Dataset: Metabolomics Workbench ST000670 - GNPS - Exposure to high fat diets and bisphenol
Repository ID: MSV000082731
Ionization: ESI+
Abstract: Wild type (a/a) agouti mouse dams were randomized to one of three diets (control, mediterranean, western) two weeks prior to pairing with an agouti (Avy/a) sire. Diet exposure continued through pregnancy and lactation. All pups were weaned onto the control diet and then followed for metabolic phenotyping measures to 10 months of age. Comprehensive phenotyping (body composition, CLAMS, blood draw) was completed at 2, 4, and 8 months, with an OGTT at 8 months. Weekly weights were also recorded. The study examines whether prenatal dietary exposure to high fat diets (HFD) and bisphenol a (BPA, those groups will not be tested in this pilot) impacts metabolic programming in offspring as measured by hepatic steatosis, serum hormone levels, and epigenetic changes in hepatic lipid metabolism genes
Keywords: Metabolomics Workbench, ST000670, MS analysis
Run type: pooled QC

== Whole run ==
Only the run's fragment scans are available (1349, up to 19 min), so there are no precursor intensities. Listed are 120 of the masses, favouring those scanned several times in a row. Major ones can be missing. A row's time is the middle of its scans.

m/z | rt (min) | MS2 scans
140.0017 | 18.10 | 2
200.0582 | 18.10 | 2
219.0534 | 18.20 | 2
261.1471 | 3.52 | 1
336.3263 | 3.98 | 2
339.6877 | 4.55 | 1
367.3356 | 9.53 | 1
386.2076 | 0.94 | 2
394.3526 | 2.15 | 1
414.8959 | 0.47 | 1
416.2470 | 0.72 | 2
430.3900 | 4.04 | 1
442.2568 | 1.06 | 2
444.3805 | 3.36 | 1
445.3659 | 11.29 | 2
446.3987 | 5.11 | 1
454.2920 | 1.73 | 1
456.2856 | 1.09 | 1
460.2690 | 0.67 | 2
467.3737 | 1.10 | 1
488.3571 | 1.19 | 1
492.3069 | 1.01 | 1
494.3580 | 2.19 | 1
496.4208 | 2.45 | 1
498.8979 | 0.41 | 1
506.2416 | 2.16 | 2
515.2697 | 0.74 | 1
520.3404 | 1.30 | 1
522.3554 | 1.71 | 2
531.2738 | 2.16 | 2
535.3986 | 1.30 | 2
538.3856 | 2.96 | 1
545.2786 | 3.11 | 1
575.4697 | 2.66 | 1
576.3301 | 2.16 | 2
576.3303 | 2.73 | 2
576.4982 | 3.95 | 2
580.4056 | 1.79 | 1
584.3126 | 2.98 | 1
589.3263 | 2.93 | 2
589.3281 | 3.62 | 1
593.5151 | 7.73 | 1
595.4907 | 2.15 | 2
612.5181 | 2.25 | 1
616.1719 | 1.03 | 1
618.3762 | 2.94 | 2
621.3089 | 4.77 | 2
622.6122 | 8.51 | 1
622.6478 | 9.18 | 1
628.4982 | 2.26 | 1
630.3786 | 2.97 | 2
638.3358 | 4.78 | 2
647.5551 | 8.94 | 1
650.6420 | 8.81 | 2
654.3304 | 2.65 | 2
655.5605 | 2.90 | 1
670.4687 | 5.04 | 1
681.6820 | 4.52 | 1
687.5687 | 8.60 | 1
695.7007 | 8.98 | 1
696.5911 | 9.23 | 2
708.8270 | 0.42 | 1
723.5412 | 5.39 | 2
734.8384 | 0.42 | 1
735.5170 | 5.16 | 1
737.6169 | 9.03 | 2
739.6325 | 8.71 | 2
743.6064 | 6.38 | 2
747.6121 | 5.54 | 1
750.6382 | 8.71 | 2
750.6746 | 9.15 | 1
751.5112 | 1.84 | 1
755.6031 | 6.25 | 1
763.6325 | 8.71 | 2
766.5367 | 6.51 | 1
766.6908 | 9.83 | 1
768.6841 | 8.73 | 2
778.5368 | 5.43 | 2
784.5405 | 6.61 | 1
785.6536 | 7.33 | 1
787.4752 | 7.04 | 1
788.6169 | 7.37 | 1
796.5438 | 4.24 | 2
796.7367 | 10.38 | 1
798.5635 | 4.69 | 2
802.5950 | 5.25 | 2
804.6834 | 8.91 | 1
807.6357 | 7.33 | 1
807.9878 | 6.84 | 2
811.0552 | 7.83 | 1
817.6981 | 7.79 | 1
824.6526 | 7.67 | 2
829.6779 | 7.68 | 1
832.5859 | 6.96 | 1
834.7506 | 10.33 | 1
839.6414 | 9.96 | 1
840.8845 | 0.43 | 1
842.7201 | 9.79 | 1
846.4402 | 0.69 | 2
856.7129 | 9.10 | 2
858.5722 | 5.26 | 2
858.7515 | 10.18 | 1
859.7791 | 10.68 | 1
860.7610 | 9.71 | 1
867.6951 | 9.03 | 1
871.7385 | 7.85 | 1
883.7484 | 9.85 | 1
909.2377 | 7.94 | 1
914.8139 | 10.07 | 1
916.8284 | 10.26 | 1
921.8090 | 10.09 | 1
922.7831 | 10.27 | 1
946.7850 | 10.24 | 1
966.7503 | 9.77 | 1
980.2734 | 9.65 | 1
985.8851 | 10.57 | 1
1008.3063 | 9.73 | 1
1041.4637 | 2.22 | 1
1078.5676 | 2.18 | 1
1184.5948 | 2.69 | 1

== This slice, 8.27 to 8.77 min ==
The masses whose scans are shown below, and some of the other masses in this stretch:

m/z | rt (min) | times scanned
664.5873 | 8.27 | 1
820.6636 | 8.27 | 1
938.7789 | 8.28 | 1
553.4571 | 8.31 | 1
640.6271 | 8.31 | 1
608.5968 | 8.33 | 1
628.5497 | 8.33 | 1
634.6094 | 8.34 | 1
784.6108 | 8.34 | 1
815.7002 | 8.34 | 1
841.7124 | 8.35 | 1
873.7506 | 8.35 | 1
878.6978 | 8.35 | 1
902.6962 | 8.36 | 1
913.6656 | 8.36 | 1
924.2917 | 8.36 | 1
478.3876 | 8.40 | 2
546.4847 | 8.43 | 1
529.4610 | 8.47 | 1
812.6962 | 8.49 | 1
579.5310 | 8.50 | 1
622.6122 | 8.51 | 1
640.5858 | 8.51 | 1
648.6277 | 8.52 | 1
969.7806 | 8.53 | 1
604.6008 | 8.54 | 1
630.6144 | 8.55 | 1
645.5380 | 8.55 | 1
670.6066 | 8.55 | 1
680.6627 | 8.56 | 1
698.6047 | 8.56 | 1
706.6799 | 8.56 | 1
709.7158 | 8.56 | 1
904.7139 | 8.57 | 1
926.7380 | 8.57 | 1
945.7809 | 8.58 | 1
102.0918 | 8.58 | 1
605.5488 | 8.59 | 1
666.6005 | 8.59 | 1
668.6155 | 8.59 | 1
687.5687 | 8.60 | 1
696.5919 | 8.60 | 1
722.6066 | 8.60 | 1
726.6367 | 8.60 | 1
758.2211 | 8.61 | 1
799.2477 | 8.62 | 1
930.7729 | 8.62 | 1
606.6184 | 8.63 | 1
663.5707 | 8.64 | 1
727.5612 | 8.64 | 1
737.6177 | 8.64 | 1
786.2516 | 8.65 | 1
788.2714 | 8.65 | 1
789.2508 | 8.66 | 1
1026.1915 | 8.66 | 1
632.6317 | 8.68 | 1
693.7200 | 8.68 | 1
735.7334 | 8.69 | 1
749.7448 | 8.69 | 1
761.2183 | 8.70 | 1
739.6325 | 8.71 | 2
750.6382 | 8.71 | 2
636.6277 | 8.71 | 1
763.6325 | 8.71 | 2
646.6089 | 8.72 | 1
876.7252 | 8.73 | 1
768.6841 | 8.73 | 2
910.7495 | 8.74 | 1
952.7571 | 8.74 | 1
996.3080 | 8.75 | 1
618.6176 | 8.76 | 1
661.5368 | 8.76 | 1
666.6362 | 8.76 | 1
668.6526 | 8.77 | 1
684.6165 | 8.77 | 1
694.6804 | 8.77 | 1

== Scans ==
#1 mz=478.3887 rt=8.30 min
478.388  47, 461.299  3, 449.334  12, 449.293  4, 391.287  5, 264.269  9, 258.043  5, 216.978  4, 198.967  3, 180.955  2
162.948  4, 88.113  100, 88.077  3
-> Best ion formula, uncertain: C29H52NO4+. Estimated probability 0.76. Likely class: Steroids and steroid derivatives.
Peak formulas, by exact mass: m/z 88.113 C5H14N+; m/z 264.269 C18H34N+; m/z 391.287 C24H39O4+; m/z 478.388 C29H52NO4+ (precursor)

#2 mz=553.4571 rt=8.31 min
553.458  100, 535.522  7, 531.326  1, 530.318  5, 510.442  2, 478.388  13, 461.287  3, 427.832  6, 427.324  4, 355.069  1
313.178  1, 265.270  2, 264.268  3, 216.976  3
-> Best ion formula, uncertain: C35H62NaO3+. This ion alone may not settle the call.

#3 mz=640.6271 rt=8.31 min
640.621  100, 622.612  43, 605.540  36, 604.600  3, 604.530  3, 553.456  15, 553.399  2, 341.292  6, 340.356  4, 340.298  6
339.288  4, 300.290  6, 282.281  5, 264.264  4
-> Tentatively the lipid Cer 40:0;O3 (C40H81NO4, [M+H]+). Estimated probability 0.65.
Peak formulas, by exact mass: m/z 300.290 C18H38NO2+; m/z 339.288 C21H39O3+; m/z 340.356 C22H46NO+; m/z 604.600 C40H78NO2+; m/z 622.612 C40H80NO3+; m/z 640.621 C40H82NO4+ (precursor)

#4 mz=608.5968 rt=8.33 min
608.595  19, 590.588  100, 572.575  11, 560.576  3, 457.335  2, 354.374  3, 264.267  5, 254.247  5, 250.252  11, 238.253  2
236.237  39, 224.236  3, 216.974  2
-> Ion formula C39H78NO3+; adduct and structure open. Estimated probability 1.00. Likely class: Sphingolipids.
Peak formulas, by exact mass: m/z 236.237 C16H30N+; m/z 250.252 C17H32N+; m/z 254.247 C16H32NO+; m/z 572.575 C39H74NO+; m/z 590.588 C39H76NO2+; m/z 608.595 C39H78NO3+ (precursor)

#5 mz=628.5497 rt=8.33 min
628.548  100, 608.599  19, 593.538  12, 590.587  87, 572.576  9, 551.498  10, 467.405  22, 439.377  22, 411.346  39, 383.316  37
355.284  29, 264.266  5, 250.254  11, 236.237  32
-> Ion formula C37H74NO6+; adduct and structure open. Estimated probability 0.91. Likely class: Glycerolipids.
Peak formulas, by exact mass: m/z 236.237 C16H30N+; m/z 250.254 C17H32N+; m/z 355.284 C21H39O4+; m/z 383.316 C23H43O4+; m/z 411.346 C25H47O4+; m/z 439.377 C27H51O4+; m/z 628.548 C37H74NO6+ (precursor)

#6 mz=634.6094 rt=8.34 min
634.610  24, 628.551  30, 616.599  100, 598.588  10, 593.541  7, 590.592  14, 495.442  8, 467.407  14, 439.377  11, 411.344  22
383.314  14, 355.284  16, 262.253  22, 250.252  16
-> Best ion formula, uncertain: C41H80NO3+. Estimated probability 0.56.
Peak formulas, by exact mass: m/z 250.252 C17H32N+; m/z 262.253 C18H32N+; m/z 616.599 C41H78NO2+; m/z 634.610 C41H80NO3+ (precursor)

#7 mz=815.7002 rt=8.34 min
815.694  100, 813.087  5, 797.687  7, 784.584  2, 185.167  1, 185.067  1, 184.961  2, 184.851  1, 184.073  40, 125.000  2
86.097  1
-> [M+H]+ of SM 42:1;O2, C47H95N2O6P (rule-based lipid annotation).
Peak formulas, by exact mass: m/z 125.000 C2H6O4P+; m/z 184.073 C5H15NO4P+; m/z 797.687 C47H94N2O5P+; m/z 815.694 C47H96N2O6P+ (precursor)

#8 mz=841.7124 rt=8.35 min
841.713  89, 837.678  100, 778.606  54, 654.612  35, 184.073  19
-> Best ion formula, uncertain: C49H98N2O6P+. Some main peaks are unassigned, so the spectrum may be mixed.

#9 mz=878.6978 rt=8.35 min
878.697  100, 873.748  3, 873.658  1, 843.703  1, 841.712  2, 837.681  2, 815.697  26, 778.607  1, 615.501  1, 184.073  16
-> ether phosphatidylcholine; PC O-44:5; C52H96NO7P; [M+H]+. Only the total of carbons and double bonds is known.
Peak formulas, by exact mass: m/z 184.073 C5H15NO4P+; m/z 878.697 C52H97NO7P+ (precursor)

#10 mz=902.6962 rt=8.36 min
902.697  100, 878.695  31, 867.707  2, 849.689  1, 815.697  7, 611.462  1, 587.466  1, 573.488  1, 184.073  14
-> Best ion formula, uncertain: C54H97NO7P+.

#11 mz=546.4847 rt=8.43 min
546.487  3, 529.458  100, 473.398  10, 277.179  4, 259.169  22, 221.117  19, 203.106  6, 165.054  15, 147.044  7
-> Tentatively CCCCCCCCCCCCCCCCCCOC(=O)C=Cc1cc(C(C)(C)C)c(O)c(C(C)(C)C)c1 or a related isomer (C35H60O3, [M+NH4]+). Estimated probability 0.67.
Peak formulas, by exact mass: m/z 147.044 C9H7O2+; m/z 165.054 C9H9O3+; m/z 203.106 C13H15O2+; m/z 221.117 C13H17O3+; m/z 259.169 C17H23O2+; m/z 277.179 C17H25O3+; m/z 473.398 C31H53O3+; m/z 529.458 C35H61O3+; m/z 546.487 C35H64NO3+ (precursor)

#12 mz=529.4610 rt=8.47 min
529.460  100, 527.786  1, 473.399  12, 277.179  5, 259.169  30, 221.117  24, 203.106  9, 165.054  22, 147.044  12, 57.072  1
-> Comes out with scan 11, and together they fit one molecule, C35H60O3, as [M+NH4]+ there and [M+H]+ here. Tentatively CCCCCCCCCCCCCCCCCCOC(=O)C=Cc1cc(C(C)(C)C)c(O)c(C(C)(C)C)c1 or a related isomer (C35H60O3, [M+H]+). Estimated probability 0.69. Likely class: Fatty Acyls.
Peak formulas, by exact mass: m/z 147.044 C9H7O2+; m/z 165.054 C9H9O3+; m/z 203.106 C13H15O2+; m/z 221.117 C13H17O3+; m/z 259.169 C17H23O2+; m/z 277.179 C17H25O3+; m/z 473.399 C31H53O3+; m/z 529.460 C35H61O3+ (precursor)

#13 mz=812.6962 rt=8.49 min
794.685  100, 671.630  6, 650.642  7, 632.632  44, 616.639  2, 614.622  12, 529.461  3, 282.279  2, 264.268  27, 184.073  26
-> Likely formula C48H93NO8 ([M+H]+, ion C48H94NO8+). Estimated probability 1.00. Likely class: Sphingolipids.
Peak formulas, by exact mass: m/z 264.268 C18H34N+; m/z 614.622 C42H80NO+; m/z 632.632 C42H82NO2+; m/z 650.642 C42H84NO3+; m/z 671.630 C45H83O3+; m/z 794.685 C48H92NO7+

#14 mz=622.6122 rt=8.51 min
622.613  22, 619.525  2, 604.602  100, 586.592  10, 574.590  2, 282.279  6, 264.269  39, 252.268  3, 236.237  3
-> The fragments point to ceramide: Cer 18:1;O2/22:0, C40H79NO3, [M+H]+.
Peak formulas, by exact mass: m/z 264.269 C18H34N+; m/z 282.279 C18H36NO+; m/z 586.592 C40H76NO+; m/z 604.602 C40H78NO2+; m/z 622.613 C40H80NO3+ (precursor)

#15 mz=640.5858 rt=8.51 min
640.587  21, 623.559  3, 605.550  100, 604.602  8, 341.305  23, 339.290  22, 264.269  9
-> DG 18:0_18:1, C39H74O5, [M+NH4]+; diacylglycerol by its class-specific fragments.
Peak formulas, by exact mass: m/z 264.269 C18H34N+; m/z 339.290 C21H39O3+; m/z 341.305 C21H41O3+; m/z 605.550 C39H73O4+; m/z 640.587 C39H78NO5+ (precursor)

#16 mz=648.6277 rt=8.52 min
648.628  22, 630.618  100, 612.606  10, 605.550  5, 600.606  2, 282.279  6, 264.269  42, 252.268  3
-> Level 3: Cer 18:1;O2/24:1 | C42H81NO3 | [M+H]+.
Peak formulas, by exact mass: m/z 264.269 C18H34N+; m/z 282.279 C18H36NO+; m/z 612.606 C42H78NO+; m/z 630.618 C42H80NO2+; m/z 648.628 C42H82NO3+ (precursor)

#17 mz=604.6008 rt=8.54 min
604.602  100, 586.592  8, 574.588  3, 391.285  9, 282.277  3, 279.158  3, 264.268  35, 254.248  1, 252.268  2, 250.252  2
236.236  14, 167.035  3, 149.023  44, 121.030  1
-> Elutes with scan 14, and the two masses fit one molecule, C40H79NO3, as [M+H]+ there and [M+H-H2O]+ here. So this ion is probably C40H78NO2+.
Peak formulas, by exact mass: m/z 236.236 C16H30N+; m/z 250.252 C17H32N+; m/z 252.268 C17H34N+; m/z 264.268 C18H34N+; m/z 282.277 C18H36NO+; m/z 586.592 C40H76NO+; m/z 604.602 C40H78NO2+ (precursor)

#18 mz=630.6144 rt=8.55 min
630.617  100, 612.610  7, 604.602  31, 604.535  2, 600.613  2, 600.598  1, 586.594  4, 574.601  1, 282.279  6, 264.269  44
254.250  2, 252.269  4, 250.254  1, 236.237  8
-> Elutes with scan 16, and the two masses fit one molecule, C42H81NO3, as [M+H]+ there and [M+H-H2O]+ here. So this ion is probably C42H80NO2+.
Peak formulas, by exact mass: m/z 236.237 C16H30N+; m/z 252.269 C17H34N+; m/z 254.250 C16H32NO+; m/z 264.269 C18H34N+; m/z 282.279 C18H36NO+; m/z 586.594 C40H76NO+; m/z 604.602 C40H78NO2+; m/z 612.610 C42H78NO+; m/z 630.617 C42H80NO2+ (precursor)

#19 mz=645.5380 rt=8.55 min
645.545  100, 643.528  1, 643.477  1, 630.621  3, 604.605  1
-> Comes out with scan 15, and together they fit one molecule, C39H74O5, as [M+NH4]+ there and [M+Na]+ here. That would make the ion C39H74NaO5+.

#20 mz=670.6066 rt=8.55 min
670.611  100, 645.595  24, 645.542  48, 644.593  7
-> Appears at about the same time as scan 16, and the two masses fit one molecule, C42H81NO3, as [M+H]+ there and [M+Na]+ here. That would make the ion C42H81NNaO3+.

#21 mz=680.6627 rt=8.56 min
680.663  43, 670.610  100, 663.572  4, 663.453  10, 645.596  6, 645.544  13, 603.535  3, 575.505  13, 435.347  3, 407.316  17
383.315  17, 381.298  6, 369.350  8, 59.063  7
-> Reads as inorganic or metal-containing ion. This scan alone may not settle the call. Estimated probability 0.73.

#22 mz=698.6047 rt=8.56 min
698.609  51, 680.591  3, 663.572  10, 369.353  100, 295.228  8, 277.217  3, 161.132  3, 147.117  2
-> Likely formula C45H76O4 ([M+NH4]+, ion C45H80NO4+). Estimated probability 0.99. Likely class: Steroids and steroid derivatives.
Peak formulas, by exact mass: m/z 295.228 C18H31O3+; m/z 369.353 C27H45+; m/z 663.572 C45H75O3+; m/z 698.609 C45H80NO4+ (precursor)

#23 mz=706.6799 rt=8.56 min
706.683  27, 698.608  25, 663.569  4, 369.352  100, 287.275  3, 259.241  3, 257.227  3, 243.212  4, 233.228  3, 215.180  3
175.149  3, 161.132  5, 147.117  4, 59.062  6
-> Formula candidates: C49H88NO+, score 0.09.

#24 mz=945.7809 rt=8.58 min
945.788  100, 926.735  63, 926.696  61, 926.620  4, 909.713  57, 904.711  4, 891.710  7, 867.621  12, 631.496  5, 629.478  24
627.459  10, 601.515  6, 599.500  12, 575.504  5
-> Best ion formula, uncertain: C57H105N2O8+. This ion alone may not settle the call. Some main peaks are unassigned, so the spectrum may be mixed.

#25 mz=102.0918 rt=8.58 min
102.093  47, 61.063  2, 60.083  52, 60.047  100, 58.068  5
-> Best ion formula, uncertain: C5H12NO+.

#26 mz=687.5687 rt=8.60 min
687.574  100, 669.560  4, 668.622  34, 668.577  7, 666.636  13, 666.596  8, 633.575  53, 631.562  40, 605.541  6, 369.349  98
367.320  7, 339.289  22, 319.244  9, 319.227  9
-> Best ion formula, uncertain: C47H75O3+. This scan alone may not settle the call.

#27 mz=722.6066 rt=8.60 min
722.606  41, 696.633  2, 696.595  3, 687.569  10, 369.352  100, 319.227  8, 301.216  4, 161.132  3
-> [M+NH4]+ of CE 20:4;O2, C47H76O4. Estimated probability 0.93.
Peak formulas, by exact mass: m/z 319.227 C20H31O3+; m/z 369.352 C27H45+; m/z 687.569 C47H75O3+; m/z 722.606 C47H80NO4+ (precursor)

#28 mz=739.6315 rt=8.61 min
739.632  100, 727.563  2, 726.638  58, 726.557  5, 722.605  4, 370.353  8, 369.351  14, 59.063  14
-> Best ion formula, uncertain: C47H83N2O4+. This ion alone may not settle the call.

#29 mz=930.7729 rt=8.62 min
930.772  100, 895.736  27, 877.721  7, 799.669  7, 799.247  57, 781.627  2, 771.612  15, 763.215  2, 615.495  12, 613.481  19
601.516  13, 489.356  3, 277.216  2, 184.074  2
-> Ion formula C57H104NO8+; adduct and structure open. Estimated probability 0.94. Likely class: Glycerolipids.
Peak formulas, by exact mass: m/z 489.356 C30H49O5+; m/z 601.516 C39H69O4+; m/z 613.481 C39H65O5+; m/z 615.495 C39H67O5+; m/z 771.612 C48H83O7+; m/z 799.669 C50H89NO6+•; m/z 895.736 C57H99O7+; m/z 930.772 C57H104NO8+ (precursor)

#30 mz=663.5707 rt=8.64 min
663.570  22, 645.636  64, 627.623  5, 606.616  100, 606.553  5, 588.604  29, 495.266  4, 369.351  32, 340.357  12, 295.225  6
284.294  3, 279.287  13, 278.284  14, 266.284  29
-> Best ion formula, uncertain: C45H75O3+. Some main peaks are unassigned, so the spectrum may be mixed.

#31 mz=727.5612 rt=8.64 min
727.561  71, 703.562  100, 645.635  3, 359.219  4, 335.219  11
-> Elutes with scan 27, and the two masses fit one molecule, C47H76O4, as [M+NH4]+ there and [M+Na]+ here. So this ion is probably C47H76NaO4+.

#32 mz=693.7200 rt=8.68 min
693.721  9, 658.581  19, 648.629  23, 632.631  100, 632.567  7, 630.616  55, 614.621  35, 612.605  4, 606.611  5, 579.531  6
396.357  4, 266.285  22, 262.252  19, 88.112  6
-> Reads as inorganic or metal-containing ion. Estimated probability 0.80.

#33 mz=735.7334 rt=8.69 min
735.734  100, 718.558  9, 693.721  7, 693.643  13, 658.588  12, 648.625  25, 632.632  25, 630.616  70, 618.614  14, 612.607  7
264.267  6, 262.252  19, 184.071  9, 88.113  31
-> Neutral losses: C2H2O to 693.721. Small ions: 88.113 C5H14N+.

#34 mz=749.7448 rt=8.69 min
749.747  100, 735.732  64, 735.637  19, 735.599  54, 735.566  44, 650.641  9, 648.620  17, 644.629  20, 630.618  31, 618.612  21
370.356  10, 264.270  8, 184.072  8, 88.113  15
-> Small ions: 88.113 C5H14N+.

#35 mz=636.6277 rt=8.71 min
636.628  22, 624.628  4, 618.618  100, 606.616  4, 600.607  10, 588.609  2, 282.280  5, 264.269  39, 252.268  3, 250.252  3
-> [M+H]+ of Cer 18:1;O2/23:0, C41H81NO3 (rule-based lipid annotation).
Peak formulas, by exact mass: m/z 264.269 C18H34N+; m/z 282.280 C18H36NO+; m/z 600.607 C41H78NO+; m/z 618.618 C41H80NO2+; m/z 636.628 C41H82NO3+ (precursor)

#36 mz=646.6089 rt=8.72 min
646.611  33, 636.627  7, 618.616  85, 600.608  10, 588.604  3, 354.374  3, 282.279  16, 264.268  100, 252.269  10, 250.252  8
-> Tentatively the lipid Cer 40:0;O2 (C40H81NO3, [M+Na]+). This ion alone may not settle the call. Estimated probability 0.55.
Peak formulas, by exact mass: m/z 252.269 C17H34N+; m/z 282.279 C18H36NO+; m/z 600.608 C39H79NNaO+; m/z 618.616 C39H81NNaO2+; m/z 646.611 C40H81NNaO3+ (precursor)

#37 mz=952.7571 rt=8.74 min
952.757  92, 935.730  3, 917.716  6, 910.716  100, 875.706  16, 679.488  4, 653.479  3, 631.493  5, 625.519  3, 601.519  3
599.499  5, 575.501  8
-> Best ion formula, uncertain: C57H103NNaO8+. This ion alone may not settle the call. Estimated probability 0.86.
Peak formulas, by exact mass: m/z 599.499 C37H68NaO4+; m/z 875.706 C55H96NaO6+; m/z 910.716 C54H97NNaO8+; m/z 952.757 C57H103NNaO8+ (precursor)

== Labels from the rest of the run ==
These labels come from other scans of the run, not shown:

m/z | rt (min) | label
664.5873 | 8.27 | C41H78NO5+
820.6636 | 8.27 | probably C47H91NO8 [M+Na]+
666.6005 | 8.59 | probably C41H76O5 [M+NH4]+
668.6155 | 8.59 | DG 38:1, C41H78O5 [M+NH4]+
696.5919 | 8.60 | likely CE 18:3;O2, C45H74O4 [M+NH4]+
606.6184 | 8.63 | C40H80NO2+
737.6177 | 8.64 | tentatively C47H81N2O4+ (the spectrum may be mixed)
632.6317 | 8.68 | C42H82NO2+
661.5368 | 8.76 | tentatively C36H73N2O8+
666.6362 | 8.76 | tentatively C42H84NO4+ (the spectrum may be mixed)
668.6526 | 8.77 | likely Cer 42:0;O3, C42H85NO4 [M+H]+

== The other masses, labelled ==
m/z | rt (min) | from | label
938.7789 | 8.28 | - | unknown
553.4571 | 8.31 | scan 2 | tentatively C35H62NaO3+
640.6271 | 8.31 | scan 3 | tentatively Cer 40:0;O3, C40H81NO4 [M+H]+
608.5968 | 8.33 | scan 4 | C39H78NO3+
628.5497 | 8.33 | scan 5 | C37H74NO6+
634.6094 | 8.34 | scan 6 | tentatively C41H80NO3+
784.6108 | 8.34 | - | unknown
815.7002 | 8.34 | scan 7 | SM 42:1;O2, C47H95N2O6P [M+H]+
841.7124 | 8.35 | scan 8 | tentatively C49H98N2O6P+ (the spectrum may be mixed)
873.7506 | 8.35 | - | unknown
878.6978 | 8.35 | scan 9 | PC O-44:5, C52H96NO7P [M+H]+
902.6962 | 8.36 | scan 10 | tentatively C54H97NO7P+
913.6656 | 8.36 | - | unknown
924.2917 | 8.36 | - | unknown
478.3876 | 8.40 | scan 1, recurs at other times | tentatively C29H52NO4+ (perhaps background, or a peak's tail)
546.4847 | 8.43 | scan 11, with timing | probably [M+NH4]+ of the molecule that gives 529.4610 (C35H60O3), usually a lab contaminant
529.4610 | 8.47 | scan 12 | tentatively CCCCCCCCCCCCCCCCCCOC(=O)C=Cc1cc(C(C)(C)C)c(O)c(C(C)(C)C)c1 or an isomer, C35H60O3 [M+H]+, usually a lab contaminant
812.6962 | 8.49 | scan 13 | probably C48H93NO8 [M+H]+
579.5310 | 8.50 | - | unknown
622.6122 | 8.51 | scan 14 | Cer 18:1;O2/22:0, C40H79NO3 [M+H]+
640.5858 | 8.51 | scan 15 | DG 18:0_18:1, C39H74O5 [M+NH4]+
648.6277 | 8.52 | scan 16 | Cer 18:1;O2/24:1, C42H81NO3 [M+H]+
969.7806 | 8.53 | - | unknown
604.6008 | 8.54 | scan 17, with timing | probably [M+H-H2O]+ of the molecule that gives 622.6122 (Cer 18:1;O2/22:0)
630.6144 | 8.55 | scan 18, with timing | probably [M+H-H2O]+ of the molecule that gives 648.6277 (Cer 18:1;O2/24:1)
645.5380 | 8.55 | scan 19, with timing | probably [M+Na]+ of the molecule that gives 640.5858 (DG 18:0_18:1)
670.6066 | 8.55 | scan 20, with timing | probably [M+Na]+ of the molecule that gives 648.6277 (Cer 18:1;O2/24:1)
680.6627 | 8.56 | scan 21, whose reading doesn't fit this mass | unknown
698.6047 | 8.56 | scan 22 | probably C45H76O4 [M+NH4]+
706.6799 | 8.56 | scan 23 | unknown
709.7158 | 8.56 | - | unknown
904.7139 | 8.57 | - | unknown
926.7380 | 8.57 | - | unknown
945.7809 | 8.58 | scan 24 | tentatively C57H105N2O8+ (the spectrum may be mixed)
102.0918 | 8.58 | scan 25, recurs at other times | tentatively C5H12NO+ (perhaps background, or a peak's tail)
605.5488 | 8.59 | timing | probably [M+H-H2O]+ of the molecule that gives 640.5858 (DG 18:0_18:1)
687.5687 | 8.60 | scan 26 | tentatively C47H75O3+
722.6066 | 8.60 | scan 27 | CE 20:4;O2, C47H76O4 [M+NH4]+
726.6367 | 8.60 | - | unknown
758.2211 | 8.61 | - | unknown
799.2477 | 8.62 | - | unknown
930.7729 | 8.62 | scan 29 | C57H104NO8+
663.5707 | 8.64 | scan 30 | tentatively C45H75O3+ (the spectrum may be mixed)
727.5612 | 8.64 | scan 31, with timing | probably [M+Na]+ of the molecule that gives 722.6066 (CE 20:4;O2)
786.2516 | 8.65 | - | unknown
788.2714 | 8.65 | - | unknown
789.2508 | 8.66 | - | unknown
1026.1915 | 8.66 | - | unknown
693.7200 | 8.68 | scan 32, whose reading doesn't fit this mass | unknown
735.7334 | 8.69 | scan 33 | unknown
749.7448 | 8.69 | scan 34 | unknown
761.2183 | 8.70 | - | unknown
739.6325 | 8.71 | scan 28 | tentatively C47H83N2O4+
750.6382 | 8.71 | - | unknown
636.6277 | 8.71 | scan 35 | Cer 18:1;O2/23:0, C41H81NO3 [M+H]+
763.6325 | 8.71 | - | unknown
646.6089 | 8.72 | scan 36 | tentatively Cer 40:0;O2, C40H81NO3 [M+Na]+
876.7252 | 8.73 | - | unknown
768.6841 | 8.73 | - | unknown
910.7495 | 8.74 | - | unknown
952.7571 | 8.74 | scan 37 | tentatively C57H103NNaO8+
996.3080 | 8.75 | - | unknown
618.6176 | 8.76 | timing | probably [M+H-H2O]+ of the molecule that gives 636.6277 (Cer 18:1;O2/23:0)
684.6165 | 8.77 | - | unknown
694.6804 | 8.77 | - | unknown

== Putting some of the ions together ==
- At 8.47 min, 2 masses probably come from one molecule, tentatively CCCCCCCCCCCCCCCCCCOC(=O)C=Cc1cc(C(C)(C)C)c(O)c(C(C)(C)C)c1 or an isomer (C35H60O3), usually a lab contaminant: 529.4610 [M+H]+ and 546.4847 [M+NH4]+.
- At 8.51 min, 2 masses probably come from one molecule, Cer 18:1;O2/22:0 (C40H79NO3): 622.6122 [M+H]+ and 604.6008 [M+H-H2O]+.
- At 8.51 min, 3 masses probably come from one molecule, DG 18:0_18:1 (C39H74O5): 640.5858 [M+NH4]+, 645.5380 [M+Na]+ and 605.5488 [M+H-H2O]+.
- At 8.52 min, 3 masses probably come from one molecule, Cer 18:1;O2/24:1 (C42H81NO3): 648.6277 [M+H]+, 670.6066 [M+Na]+ and 630.6144 [M+H-H2O]+.
- At 8.60 min, 2 masses probably come from one molecule, CE 20:4;O2 (C47H76O4): 722.6066 [M+NH4]+ and 727.5612 [M+Na]+.
- At 8.71 min, 2 masses probably come from one molecule, Cer 18:1;O2/23:0 (C41H81NO3): 636.6277 [M+H]+ and 618.6176 [M+H-H2O]+.